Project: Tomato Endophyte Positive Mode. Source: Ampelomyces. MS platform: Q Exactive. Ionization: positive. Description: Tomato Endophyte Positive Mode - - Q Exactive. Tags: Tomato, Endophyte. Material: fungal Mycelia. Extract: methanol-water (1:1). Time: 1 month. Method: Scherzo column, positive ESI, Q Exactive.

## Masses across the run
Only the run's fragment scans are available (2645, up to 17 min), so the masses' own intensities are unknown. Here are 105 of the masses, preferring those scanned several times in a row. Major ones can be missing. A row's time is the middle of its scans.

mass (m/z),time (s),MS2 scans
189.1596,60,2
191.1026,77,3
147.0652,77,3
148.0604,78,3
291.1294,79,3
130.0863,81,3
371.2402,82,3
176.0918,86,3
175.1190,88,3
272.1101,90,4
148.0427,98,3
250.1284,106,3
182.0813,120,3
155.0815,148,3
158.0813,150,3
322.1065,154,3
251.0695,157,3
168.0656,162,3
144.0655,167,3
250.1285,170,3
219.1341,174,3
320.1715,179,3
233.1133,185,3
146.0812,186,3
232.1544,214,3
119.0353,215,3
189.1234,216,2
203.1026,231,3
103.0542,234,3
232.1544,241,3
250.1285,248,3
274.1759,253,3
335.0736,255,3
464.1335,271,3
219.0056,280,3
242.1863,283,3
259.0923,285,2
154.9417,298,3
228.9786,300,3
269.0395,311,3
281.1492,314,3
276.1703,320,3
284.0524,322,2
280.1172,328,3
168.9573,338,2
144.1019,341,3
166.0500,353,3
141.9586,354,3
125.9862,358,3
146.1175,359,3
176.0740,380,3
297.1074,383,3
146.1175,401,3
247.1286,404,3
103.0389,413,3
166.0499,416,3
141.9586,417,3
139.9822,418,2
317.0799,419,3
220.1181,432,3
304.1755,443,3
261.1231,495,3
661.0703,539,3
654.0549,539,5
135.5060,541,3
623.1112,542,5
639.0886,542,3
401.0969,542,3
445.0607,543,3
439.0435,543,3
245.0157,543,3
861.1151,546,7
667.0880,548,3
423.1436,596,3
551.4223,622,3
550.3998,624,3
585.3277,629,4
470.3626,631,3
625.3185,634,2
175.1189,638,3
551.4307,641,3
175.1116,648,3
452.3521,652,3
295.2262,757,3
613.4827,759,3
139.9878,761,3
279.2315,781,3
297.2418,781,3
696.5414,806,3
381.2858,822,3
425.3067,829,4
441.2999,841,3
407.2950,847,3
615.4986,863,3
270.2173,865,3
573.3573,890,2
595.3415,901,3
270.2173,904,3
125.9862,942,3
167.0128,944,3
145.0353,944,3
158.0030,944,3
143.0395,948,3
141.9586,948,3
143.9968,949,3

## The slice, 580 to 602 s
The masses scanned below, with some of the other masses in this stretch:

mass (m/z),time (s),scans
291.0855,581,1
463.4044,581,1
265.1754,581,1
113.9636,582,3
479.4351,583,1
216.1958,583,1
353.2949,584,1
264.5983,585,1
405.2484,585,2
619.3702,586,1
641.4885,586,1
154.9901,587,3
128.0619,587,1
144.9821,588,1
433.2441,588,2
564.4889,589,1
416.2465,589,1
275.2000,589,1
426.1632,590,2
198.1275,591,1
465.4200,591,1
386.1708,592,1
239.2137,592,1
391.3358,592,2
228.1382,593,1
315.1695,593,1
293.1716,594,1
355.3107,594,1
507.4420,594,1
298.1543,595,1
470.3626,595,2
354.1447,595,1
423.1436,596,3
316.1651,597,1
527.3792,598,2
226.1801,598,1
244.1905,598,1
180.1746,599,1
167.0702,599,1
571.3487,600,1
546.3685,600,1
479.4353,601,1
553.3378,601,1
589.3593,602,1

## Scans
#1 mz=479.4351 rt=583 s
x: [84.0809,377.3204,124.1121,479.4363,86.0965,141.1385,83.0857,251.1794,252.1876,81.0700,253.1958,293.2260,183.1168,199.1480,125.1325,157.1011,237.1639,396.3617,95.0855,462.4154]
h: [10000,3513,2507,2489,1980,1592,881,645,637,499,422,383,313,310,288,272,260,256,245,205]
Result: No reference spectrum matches. Ranked ion formulas (unconfirmed): C33H55N2+ 0.64. Under C33H55N2+: peaks explained: 377.3204 C28H41+, 253.1958 C19H25+, 251.1794 C19H23+, 141.1385 C8H17N2+, 124.1121 C8H14N+, 86.0965 C5H12N+, 84.0809 C5H10N+, 83.0857 C6H11+, 81.0700 C6H9+.

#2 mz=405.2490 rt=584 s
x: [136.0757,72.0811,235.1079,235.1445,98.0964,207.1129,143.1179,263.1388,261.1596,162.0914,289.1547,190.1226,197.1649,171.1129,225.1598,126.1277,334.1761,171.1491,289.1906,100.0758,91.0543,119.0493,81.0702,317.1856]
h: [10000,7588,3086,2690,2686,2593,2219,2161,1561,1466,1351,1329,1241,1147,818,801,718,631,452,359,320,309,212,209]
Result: Ion formula probably C21H33N4O4+. Estimated probability 0.68.
Fragment ions:
- 334.1761 C17H24N3O4+ loss of C4H9N
- 289.1906 C17H25N2O2+ loss of C4H8N2O2
- 289.1547 C16H21N2O3+ loss of C5H12N2O
- 263.1388 C14H19N2O3+ loss of C7H14N2O
- 261.1596 C15H21N2O2+ loss of C6H12N2O2
- 235.1445 C13H19N2O2+ loss of C8H14N2O2
- 235.1079 C12H15N2O3+ loss of C9H18N2O
- 225.1598 C12H21N2O2+ loss of C9H12N2O2
- 207.1129 C11H15N2O2+ loss of C10H18N2O2
- 197.1649 C11H21N2O+
- 190.1226 C12H16NO+
- 171.1491 C9H19N2O+
- 171.1129 C8H15N2O2+
- 162.0914 C10H12NO+
- 143.1179 C7H15N2O+
- 136.0757 C8H10NO+
- 126.1277 C8H16N+
- 98.0964 C6H12N+
- 72.0811 C4H10N+

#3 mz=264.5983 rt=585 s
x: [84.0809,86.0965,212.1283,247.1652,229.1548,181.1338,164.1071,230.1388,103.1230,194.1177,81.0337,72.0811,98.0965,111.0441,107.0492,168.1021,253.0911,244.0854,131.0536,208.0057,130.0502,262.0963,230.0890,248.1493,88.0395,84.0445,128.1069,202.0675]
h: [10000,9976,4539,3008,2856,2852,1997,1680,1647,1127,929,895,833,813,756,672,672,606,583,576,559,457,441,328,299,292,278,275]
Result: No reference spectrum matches. No formula scored well.

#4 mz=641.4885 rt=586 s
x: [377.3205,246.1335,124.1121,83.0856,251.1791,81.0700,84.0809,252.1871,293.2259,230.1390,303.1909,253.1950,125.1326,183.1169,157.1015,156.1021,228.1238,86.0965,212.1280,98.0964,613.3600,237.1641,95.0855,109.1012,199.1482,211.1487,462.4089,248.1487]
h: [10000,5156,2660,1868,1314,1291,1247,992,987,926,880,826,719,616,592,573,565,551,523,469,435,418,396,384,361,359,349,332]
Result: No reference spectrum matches. Ranked ion formulas (unconfirmed): C39H65N2O5+ 0.57. Under C39H65N2O5+: peaks explained: 377.3205 C28H41+, 303.1909 C14H27N2O5+, 293.2259 C22H29+, 253.1950 C19H25+, 251.1791 C19H23+, 246.1335 C11H20NO5+, 237.1641 C18H21+, 230.1390 C11H20NO4+, 228.1238 C11H18NO4+, 212.1280 C11H18NO3+, 183.1169 C14H15+, 157.1015 C12H13+, 156.1021 C8H14NO2+, 125.1326 C9H17+, 124.1121 C8H14N+, 98.0964 C6H12N+, 86.0965 C5H12N+, 84.0809 C5H10N+, 83.0856 C6H11+, 81.0700 C6H9+.

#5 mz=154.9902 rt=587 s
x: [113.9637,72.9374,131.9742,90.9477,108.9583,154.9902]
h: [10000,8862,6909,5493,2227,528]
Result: Reads as inorganic or metal-containing ion. Estimated probability 0.80.

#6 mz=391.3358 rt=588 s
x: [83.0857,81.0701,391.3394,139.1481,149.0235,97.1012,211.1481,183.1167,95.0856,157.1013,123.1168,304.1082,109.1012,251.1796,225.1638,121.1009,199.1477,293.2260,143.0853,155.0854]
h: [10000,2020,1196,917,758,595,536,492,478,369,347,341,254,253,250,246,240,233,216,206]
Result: Ion formula probably C29H43+. Estimated probability 0.78.
Fragment ions:
- 391.3394 C29H43+ precursor
- 211.1481 C16H19+ loss of C13H24
- 183.1167 C14H15+
- 139.1481 C10H19+
- 97.1012 C7H13+
- 95.0856 C7H11+
- 83.0857 C6H11+
- 81.0701 C6H9+

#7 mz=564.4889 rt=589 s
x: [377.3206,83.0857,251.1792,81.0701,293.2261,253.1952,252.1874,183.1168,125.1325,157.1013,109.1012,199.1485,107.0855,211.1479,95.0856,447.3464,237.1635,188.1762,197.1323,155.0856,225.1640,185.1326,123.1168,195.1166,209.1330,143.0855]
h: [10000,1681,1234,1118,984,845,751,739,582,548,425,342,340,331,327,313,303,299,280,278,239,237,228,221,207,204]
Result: Ion formula probably C37H62N3O+. Estimated probability 0.52.
Fragment ions:
- 377.3206 C28H41+ loss of C9H21N3O
- 293.2261 C22H29+
- 253.1952 C19H25+
- 251.1792 C19H23+
- 183.1168 C14H15+
- 157.1013 C12H13+
- 125.1325 C9H17+
- 109.1012 C8H13+
- 83.0857 C6H11+
- 81.0701 C6H9+

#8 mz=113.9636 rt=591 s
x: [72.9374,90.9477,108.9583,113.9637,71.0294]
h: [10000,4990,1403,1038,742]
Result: Likely iron adduct ion: FeC2H4NO+. Estimated probability 0.97.

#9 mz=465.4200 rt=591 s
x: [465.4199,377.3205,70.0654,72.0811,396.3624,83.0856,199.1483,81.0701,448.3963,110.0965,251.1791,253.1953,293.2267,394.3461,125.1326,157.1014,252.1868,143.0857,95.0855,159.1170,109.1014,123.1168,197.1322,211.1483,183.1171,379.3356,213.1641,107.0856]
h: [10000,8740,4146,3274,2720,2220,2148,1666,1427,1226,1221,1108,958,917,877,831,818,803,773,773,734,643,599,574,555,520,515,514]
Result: Level 4: C32H52N2 | [M+H]+.
Fragment ions:
- 465.4199 C32H53N2+ precursor
- 396.3624 C28H46N+ loss of C4H7N
- 394.3461 C28H44N+ loss of C4H9N
- 379.3356 C28H43+ loss of C4H10N2
- 377.3205 C28H41+ loss of C4H12N2
- 293.2267 C22H29+ loss of C10H24N2
- 253.1953 C19H25+
- 251.1791 C19H23+
- 213.1641 C16H21+
- 211.1483 C16H19+
- 199.1483 C15H19+
- 197.1322 C15H17+
- 183.1171 C14H15+
- 159.1170 C12H15+
- 157.1014 C12H13+
- 143.0857 C11H11+
- 125.1326 C9H17+
- 123.1168 C9H15+
- 110.0965 C7H12N+
- 109.1014 C8H13+
- 107.0856 C8H11+
- 95.0855 C7H11+
- 83.0856 C6H11+
- 81.0701 C6H9+
- 72.0811 C4H10N+
- 70.0654 C4H8N+

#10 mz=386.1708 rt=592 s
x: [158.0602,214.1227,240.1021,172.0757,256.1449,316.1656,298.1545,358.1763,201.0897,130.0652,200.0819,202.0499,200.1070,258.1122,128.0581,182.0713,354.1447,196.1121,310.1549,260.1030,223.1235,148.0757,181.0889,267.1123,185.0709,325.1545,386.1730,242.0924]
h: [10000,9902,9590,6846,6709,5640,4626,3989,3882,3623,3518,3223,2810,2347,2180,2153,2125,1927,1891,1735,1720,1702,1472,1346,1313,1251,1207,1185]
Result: Ion C20H24N3O5+, likely [M+H]+ of C20H23N3O5; structure open. Estimated probability 0.83.
Fragment ions:
- 386.1730 C20H24N3O5+ precursor
- 358.1763 C19H24N3O4+ loss of CO
- 354.1447 C19H20N3O4+ loss of CH4O
- 325.1545 C19H21N2O3+ loss of CH3NO2
- 316.1656 C17H22N3O3+ loss of C3H2O2
- 310.1549 C18H20N3O2+ loss of C2H4O3
- 298.1545 C17H20N3O2+ loss of C3H4O3
- 267.1123 C16H15N2O2+ loss of C4H9NO3
- 260.1030 C13H14N3O3+ loss of C7H10O2
- 258.1122 C15H16NO3+ loss of C5H8N2O2
- 256.1449 C15H18N3O+ loss of C5H6O4
- 242.0924 C13H12N3O2+ loss of C7H12O3
- 240.1021 C15H14NO2+ loss of C5H10N2O3
- 223.1235 C15H15N2+ loss of C5H9NO5
- 214.1227 C14H16NO+ loss of C6H8N2O4
- 202.0499 C11H8NO3+ loss of C9H16N2O2
- 201.0897 C11H11N3O+•
- 200.1070 C13H14NO+ loss of C7H10N2O4
- 200.0819 C11H10N3O+ loss of C9H14O4
- 196.1121 C14H14N+ loss of C6H10N2O5
- 185.0709 C11H9N2O+
- 182.0713 C11H8N3+
- 181.0889 C13H11N+•
- 172.0757 C11H10NO+
- 158.0602 C10H8NO+
- 148.0757 C9H10NO+
- 130.0652 C9H8N+

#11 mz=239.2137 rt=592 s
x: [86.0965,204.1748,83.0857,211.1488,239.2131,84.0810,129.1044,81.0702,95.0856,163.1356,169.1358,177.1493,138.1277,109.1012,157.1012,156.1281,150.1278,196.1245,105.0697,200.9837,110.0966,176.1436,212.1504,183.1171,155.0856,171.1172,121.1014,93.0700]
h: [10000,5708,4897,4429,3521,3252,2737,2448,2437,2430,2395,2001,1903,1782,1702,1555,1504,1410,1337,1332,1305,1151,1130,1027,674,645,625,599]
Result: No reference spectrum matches. No formula scored well. By mass alone: 150.1278 C10H16N+, 138.1277 C9H16N+, 121.1014 C9H13+, 110.0966 C7H12N+, 109.1012 C8H13+, 95.0856 C7H11+, 93.0700 C7H9+, 86.0965 C5H12N+, 84.0810 C5H10N+, 83.0857 C6H11+, 81.0702 C6H9+.

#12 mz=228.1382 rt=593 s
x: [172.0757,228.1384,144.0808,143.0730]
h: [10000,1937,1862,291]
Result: Ion C15H18NO+, likely [M+H]+ of C15H17NO; structure open. Estimated probability 0.89.
Chance of each structure for C15H17NO [M+H]+:
- 0.13 4-(4-butoxyphenyl)pyridine, CCCCOc1ccc(-c2ccncc2)cc1
- 0.87 none of these
Fragment ions:
- 228.1384 C15H18NO+ precursor
- 172.0757 C11H10NO+ loss of C4H8
- 144.0808 C10H10N+ loss of C5H8O

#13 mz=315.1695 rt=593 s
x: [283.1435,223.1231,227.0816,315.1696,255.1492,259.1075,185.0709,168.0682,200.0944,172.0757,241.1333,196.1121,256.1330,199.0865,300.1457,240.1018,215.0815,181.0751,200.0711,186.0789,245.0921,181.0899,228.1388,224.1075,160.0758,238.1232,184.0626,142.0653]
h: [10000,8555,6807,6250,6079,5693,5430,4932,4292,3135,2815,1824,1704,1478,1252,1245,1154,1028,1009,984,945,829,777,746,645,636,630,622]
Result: Likely calcium adduct ion: CaC12H27N4O3+. Estimated probability 0.69.

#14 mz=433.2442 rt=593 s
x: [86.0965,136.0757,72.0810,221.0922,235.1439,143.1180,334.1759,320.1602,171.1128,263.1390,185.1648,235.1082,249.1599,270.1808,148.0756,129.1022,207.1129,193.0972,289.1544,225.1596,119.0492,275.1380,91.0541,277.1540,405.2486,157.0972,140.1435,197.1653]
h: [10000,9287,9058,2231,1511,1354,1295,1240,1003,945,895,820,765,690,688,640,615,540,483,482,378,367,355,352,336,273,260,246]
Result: Ion C22H33N4O5+, likely [M+H]+ of C22H32N4O5; structure open. Estimated probability 0.91. Class: Carboxylic acids and derivatives.
Chance of each structure for C22H32N4O5 [M+H]+:
- 0.09 CC1NC(=O)C(Cc2ccc(O)cc2)NC(=O)C(C(C)C)NC(=O)C(C(C)C)NC1=O (in silico)
- 0.08 CC1NC(=O)C(C(C)C)NC(=O)C(C(C)C)NC(=O)C(Cc2ccc(O)cc2)NC1=O (in silico)
- 0.83 none of these
Fragment ions:
- 334.1759 C17H24N3O4+ loss of C5H9NO
- 320.1602 C16H22N3O4+ loss of C6H11NO
- 289.1544 C16H21N2O3+ loss of C6H12N2O2
- 270.1808 C13H24N3O3+ loss of C9H9NO2
- 263.1390 C14H19N2O3+ loss of C8H14N2O2
- 249.1599 C14H21N2O2+ loss of C8H12N2O3
- 235.1439 C13H19N2O2+ loss of C9H14N2O3
- 235.1082 C12H15N2O3+ loss of C10H18N2O2
- 225.1596 C12H21N2O2+
- 221.0922 C11H13N2O3+
- 207.1129 C11H15N2O2+
- 193.0972 C10H13N2O2+
- 185.1648 C10H21N2O+
- 171.1128 C8H15N2O2+
- 148.0756 C9H10NO+
- 143.1180 C7H15N2O+
- 136.0757 C8H10NO+
- 129.1022 C6H13N2O+
- 86.0965 C5H12N+
- 72.0810 C4H10N+

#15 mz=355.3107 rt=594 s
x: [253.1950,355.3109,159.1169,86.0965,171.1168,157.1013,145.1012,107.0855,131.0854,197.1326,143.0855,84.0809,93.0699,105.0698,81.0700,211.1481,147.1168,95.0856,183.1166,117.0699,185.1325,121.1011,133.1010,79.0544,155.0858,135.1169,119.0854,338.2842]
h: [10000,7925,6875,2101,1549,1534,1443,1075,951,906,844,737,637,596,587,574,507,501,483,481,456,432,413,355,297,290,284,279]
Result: Ion formula probably C24H39N2+. Estimated probability 0.70.
Fragment ions:
- 355.3109 C24H39N2+ precursor
- 253.1950 C19H25+ loss of C5H14N2
- 211.1481 C16H19+ loss of C8H20N2
- 197.1326 C15H17+ loss of C9H22N2
- 185.1325 C14H17+ loss of C10H22N2
- 183.1166 C14H15+ loss of C10H24N2
- 171.1168 C13H15+ loss of C11H24N2
- 159.1169 C12H15+ loss of C12H24N2
- 157.1013 C12H13+ loss of C12H26N2
- 147.1168 C11H15+
- 145.1012 C11H13+
- 143.0855 C11H11+
- 133.1010 C10H13+
- 131.0854 C10H11+
- 121.1011 C9H13+
- 117.0699 C9H9+
- 107.0855 C8H11+
- 105.0698 C8H9+
- 95.0856 C7H11+
- 93.0699 C7H9+
- 86.0965 C5H12N+
- 84.0809 C5H10N+
- 81.0700 C6H9+

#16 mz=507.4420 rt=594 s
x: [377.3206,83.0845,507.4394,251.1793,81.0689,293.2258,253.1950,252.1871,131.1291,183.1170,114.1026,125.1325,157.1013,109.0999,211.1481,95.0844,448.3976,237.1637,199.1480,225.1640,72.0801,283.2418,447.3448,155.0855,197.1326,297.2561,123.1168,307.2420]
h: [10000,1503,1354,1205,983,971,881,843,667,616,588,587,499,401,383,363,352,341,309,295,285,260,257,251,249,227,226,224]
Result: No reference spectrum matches. No formula scored well. By mass alone: 131.1291 C5H15N4+, 125.1325 C9H17+, 114.1026 C5H12N3+.

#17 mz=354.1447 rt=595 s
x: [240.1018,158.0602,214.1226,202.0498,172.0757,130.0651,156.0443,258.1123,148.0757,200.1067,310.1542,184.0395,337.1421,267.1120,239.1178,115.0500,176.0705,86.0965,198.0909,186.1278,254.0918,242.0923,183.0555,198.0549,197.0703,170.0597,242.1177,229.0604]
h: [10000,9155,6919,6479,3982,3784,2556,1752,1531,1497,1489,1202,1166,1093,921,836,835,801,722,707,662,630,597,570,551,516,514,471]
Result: Ion C19H20N3O4+, likely [M+H]+ of C19H19N3O4; structure open. Estimated probability 0.81.
Fragment ions:
- 337.1421 C19H19N3O3+•
- 310.1542 C18H20N3O2+ loss of CO2
- 267.1120 C16H15N2O2+ loss of C3H5NO2
- 258.1123 C15H16NO3+ loss of C4H4N2O
- 254.0918 C14H12N3O2+ loss of C5H8O2
- 242.1177 C15H16NO2+ loss of C4H4N2O2
- 242.0923 C13H12N3O2+ loss of C6H8O2
- 240.1018 C15H14NO2+ loss of C4H6N2O2
- 239.1178 C15H15N2O+ loss of C4H5NO3
- 229.0604 C12H9N2O3+ loss of C7H11NO
- 214.1226 C14H16NO+ loss of C5H4N2O3
- 202.0498 C11H8NO3+ loss of C8H12N2O
- 200.1067 C13H14NO+ loss of C6H6N2O3
- 198.0909 C13H12NO+ loss of C6H8N2O3
- 198.0549 C12H8NO2+ loss of C7H12N2O2
- 197.0703 C12H9N2O+ loss of C7H11NO3
- 186.1278 C13H16N+ loss of C6H4N2O4
- 184.0395 C11H6NO2+ loss of C8H14N2O2
- 183.0555 C11H7N2O+ loss of C8H13NO3
- 176.0705 C10H10NO2+ loss of C9H10N2O2
- 172.0757 C11H10NO+ loss of C8H10N2O3
- 170.0597 C11H8NO+ loss of C8H12N2O3
- 158.0602 C10H8NO+ loss of C9H12N2O3
- 156.0443 C10H6NO+ loss of C9H14N2O3
- 148.0757 C9H10NO+
- 130.0651 C9H8N+
- 115.0500 C4H7N2O2+
- 86.0965 C5H12N+

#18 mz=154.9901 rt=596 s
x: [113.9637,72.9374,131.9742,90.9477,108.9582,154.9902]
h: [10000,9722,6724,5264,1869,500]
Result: Reads as inorganic or metal-containing ion. Estimated probability 0.80.

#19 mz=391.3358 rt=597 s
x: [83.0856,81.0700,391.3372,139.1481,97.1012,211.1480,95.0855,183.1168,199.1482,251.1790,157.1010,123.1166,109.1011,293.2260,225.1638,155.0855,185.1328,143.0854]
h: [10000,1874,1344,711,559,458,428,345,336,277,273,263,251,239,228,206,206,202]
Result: Ion formula probably C29H43+. Estimated probability 0.78.
Fragment ions:
- 391.3372 C29H43+ precursor
- 211.1480 C16H19+ loss of C13H24
- 139.1481 C10H19+
- 97.1012 C7H13+
- 95.0855 C7H11+
- 83.0856 C6H11+
- 81.0700 C6H9+

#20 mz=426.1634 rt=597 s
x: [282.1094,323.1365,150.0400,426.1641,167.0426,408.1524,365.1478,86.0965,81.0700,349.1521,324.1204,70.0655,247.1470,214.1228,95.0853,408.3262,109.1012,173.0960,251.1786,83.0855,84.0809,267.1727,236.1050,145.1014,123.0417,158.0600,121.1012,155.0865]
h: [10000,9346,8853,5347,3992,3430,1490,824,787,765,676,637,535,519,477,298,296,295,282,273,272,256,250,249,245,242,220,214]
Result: Ion C20H25N3NaO6+, likely [M+Na]+ of C20H25N3O6; structure open. Estimated probability 0.96.
Fragment ions:
- 426.1641 C20H25N3NaO6+ precursor
- 408.1524 C20H23N3NaO5+ loss of H2O
- 365.1478 C19H22N2NaO4+ loss of CH3NO2
- 349.1521 C19H22N2NaO3+ loss of CH3NO3
- 323.1365 C17H20N2NaO3+ loss of C3H5NO3
- 214.1228 C14H16NO+
- 167.0426 C5H8N2NaO3+
- 150.0400 C4H8NO5+
- 95.0853 C7H11+
- 86.0965 C5H12N+
- 81.0700 C6H9+
- 70.0655 C4H8N+

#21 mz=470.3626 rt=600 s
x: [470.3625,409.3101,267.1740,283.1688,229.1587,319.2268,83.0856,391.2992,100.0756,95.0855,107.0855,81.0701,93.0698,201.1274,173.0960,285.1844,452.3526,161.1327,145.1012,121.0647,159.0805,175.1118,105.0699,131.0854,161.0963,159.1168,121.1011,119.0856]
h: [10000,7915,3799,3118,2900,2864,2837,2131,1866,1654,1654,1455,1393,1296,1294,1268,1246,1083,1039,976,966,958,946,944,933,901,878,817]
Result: Ion formula probably C30H48NO3+. Estimated probability 0.78.
Fragment ions:
- 470.3625 C30H48NO3+ precursor
- 452.3526 C30H46NO2+ loss of H2O
- 409.3101 C28H41O2+ loss of C2H7NO
- 391.2992 C28H39O+
- 319.2268 C20H31O3+ loss of C10H17N
- 285.1844 C19H25O2+ loss of C11H23NO
- 283.1688 C19H23O2+ loss of C11H25NO
- 267.1740 C19H23O+
- 229.1587 C16H21O+
- 201.1274 C14H17O+
- 175.1118 C12H15O+
- 173.0960 C12H13O+
- 161.1327 C12H17+
- 161.0963 C11H13O+
- 159.1168 C12H15+
- 159.0805 C11H11O+
- 145.1012 C11H13+
- 131.0854 C10H11+
- 121.1011 C9H13+
- 121.0647 C8H9O+
- 119.0856 C9H11+
- 107.0855 C8H11+
- 105.0699 C8H9+
- 100.0756 C5H10NO+
- 95.0855 C7H11+
- 93.0698 C7H9+
- 83.0856 C6H11+
- 81.0701 C6H9+

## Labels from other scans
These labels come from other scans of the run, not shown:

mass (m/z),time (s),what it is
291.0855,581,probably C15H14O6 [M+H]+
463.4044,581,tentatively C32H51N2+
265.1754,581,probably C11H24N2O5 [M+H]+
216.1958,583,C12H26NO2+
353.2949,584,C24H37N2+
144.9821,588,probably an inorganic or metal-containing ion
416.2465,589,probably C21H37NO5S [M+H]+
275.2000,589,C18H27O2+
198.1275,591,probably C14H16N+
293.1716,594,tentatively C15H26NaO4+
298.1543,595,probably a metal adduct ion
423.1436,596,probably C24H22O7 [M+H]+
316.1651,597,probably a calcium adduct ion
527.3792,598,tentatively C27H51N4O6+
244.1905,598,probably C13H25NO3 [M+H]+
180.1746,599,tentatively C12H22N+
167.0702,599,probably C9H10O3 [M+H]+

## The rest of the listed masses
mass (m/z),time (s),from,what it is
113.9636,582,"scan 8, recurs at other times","probably an iron adduct ion (perhaps background, or a peak's tail)"
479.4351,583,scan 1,unlabelled
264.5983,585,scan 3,unlabelled
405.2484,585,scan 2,tentatively C21H33N4O4+
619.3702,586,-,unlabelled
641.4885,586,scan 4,unlabelled
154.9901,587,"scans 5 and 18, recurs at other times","probably an inorganic or metal-containing ion (perhaps background, or a peak's tail)"
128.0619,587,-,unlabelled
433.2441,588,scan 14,probably C22H32N4O5 [M+H]+
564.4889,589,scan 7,tentatively C37H62N3O+
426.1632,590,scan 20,probably C20H25N3O6 [M+Na]+
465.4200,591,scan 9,probably C32H52N2 [M+H]+
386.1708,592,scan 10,probably C20H23N3O5 [M+H]+
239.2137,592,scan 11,unlabelled
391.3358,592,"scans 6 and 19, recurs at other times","tentatively C29H43+ (perhaps background, or a peak's tail)"
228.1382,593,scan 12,probably C15H17NO [M+H]+
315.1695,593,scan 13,probably a calcium adduct ion
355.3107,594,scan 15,tentatively C24H39N2+
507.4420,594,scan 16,unlabelled
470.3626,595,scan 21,tentatively C30H48NO3+
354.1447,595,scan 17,probably C19H19N3O4 [M+H]+
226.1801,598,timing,probably [M+H-H2O]+ of the molecule that gives 244.1905 (C13H25NO3)
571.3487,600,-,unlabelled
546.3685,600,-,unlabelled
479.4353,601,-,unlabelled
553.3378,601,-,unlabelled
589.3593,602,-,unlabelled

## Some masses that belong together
- At 598 s, 2 masses probably come from one molecule, C13H25NO3: 244.1905 [M+H]+ and 226.1801 [M+H-H2O]+.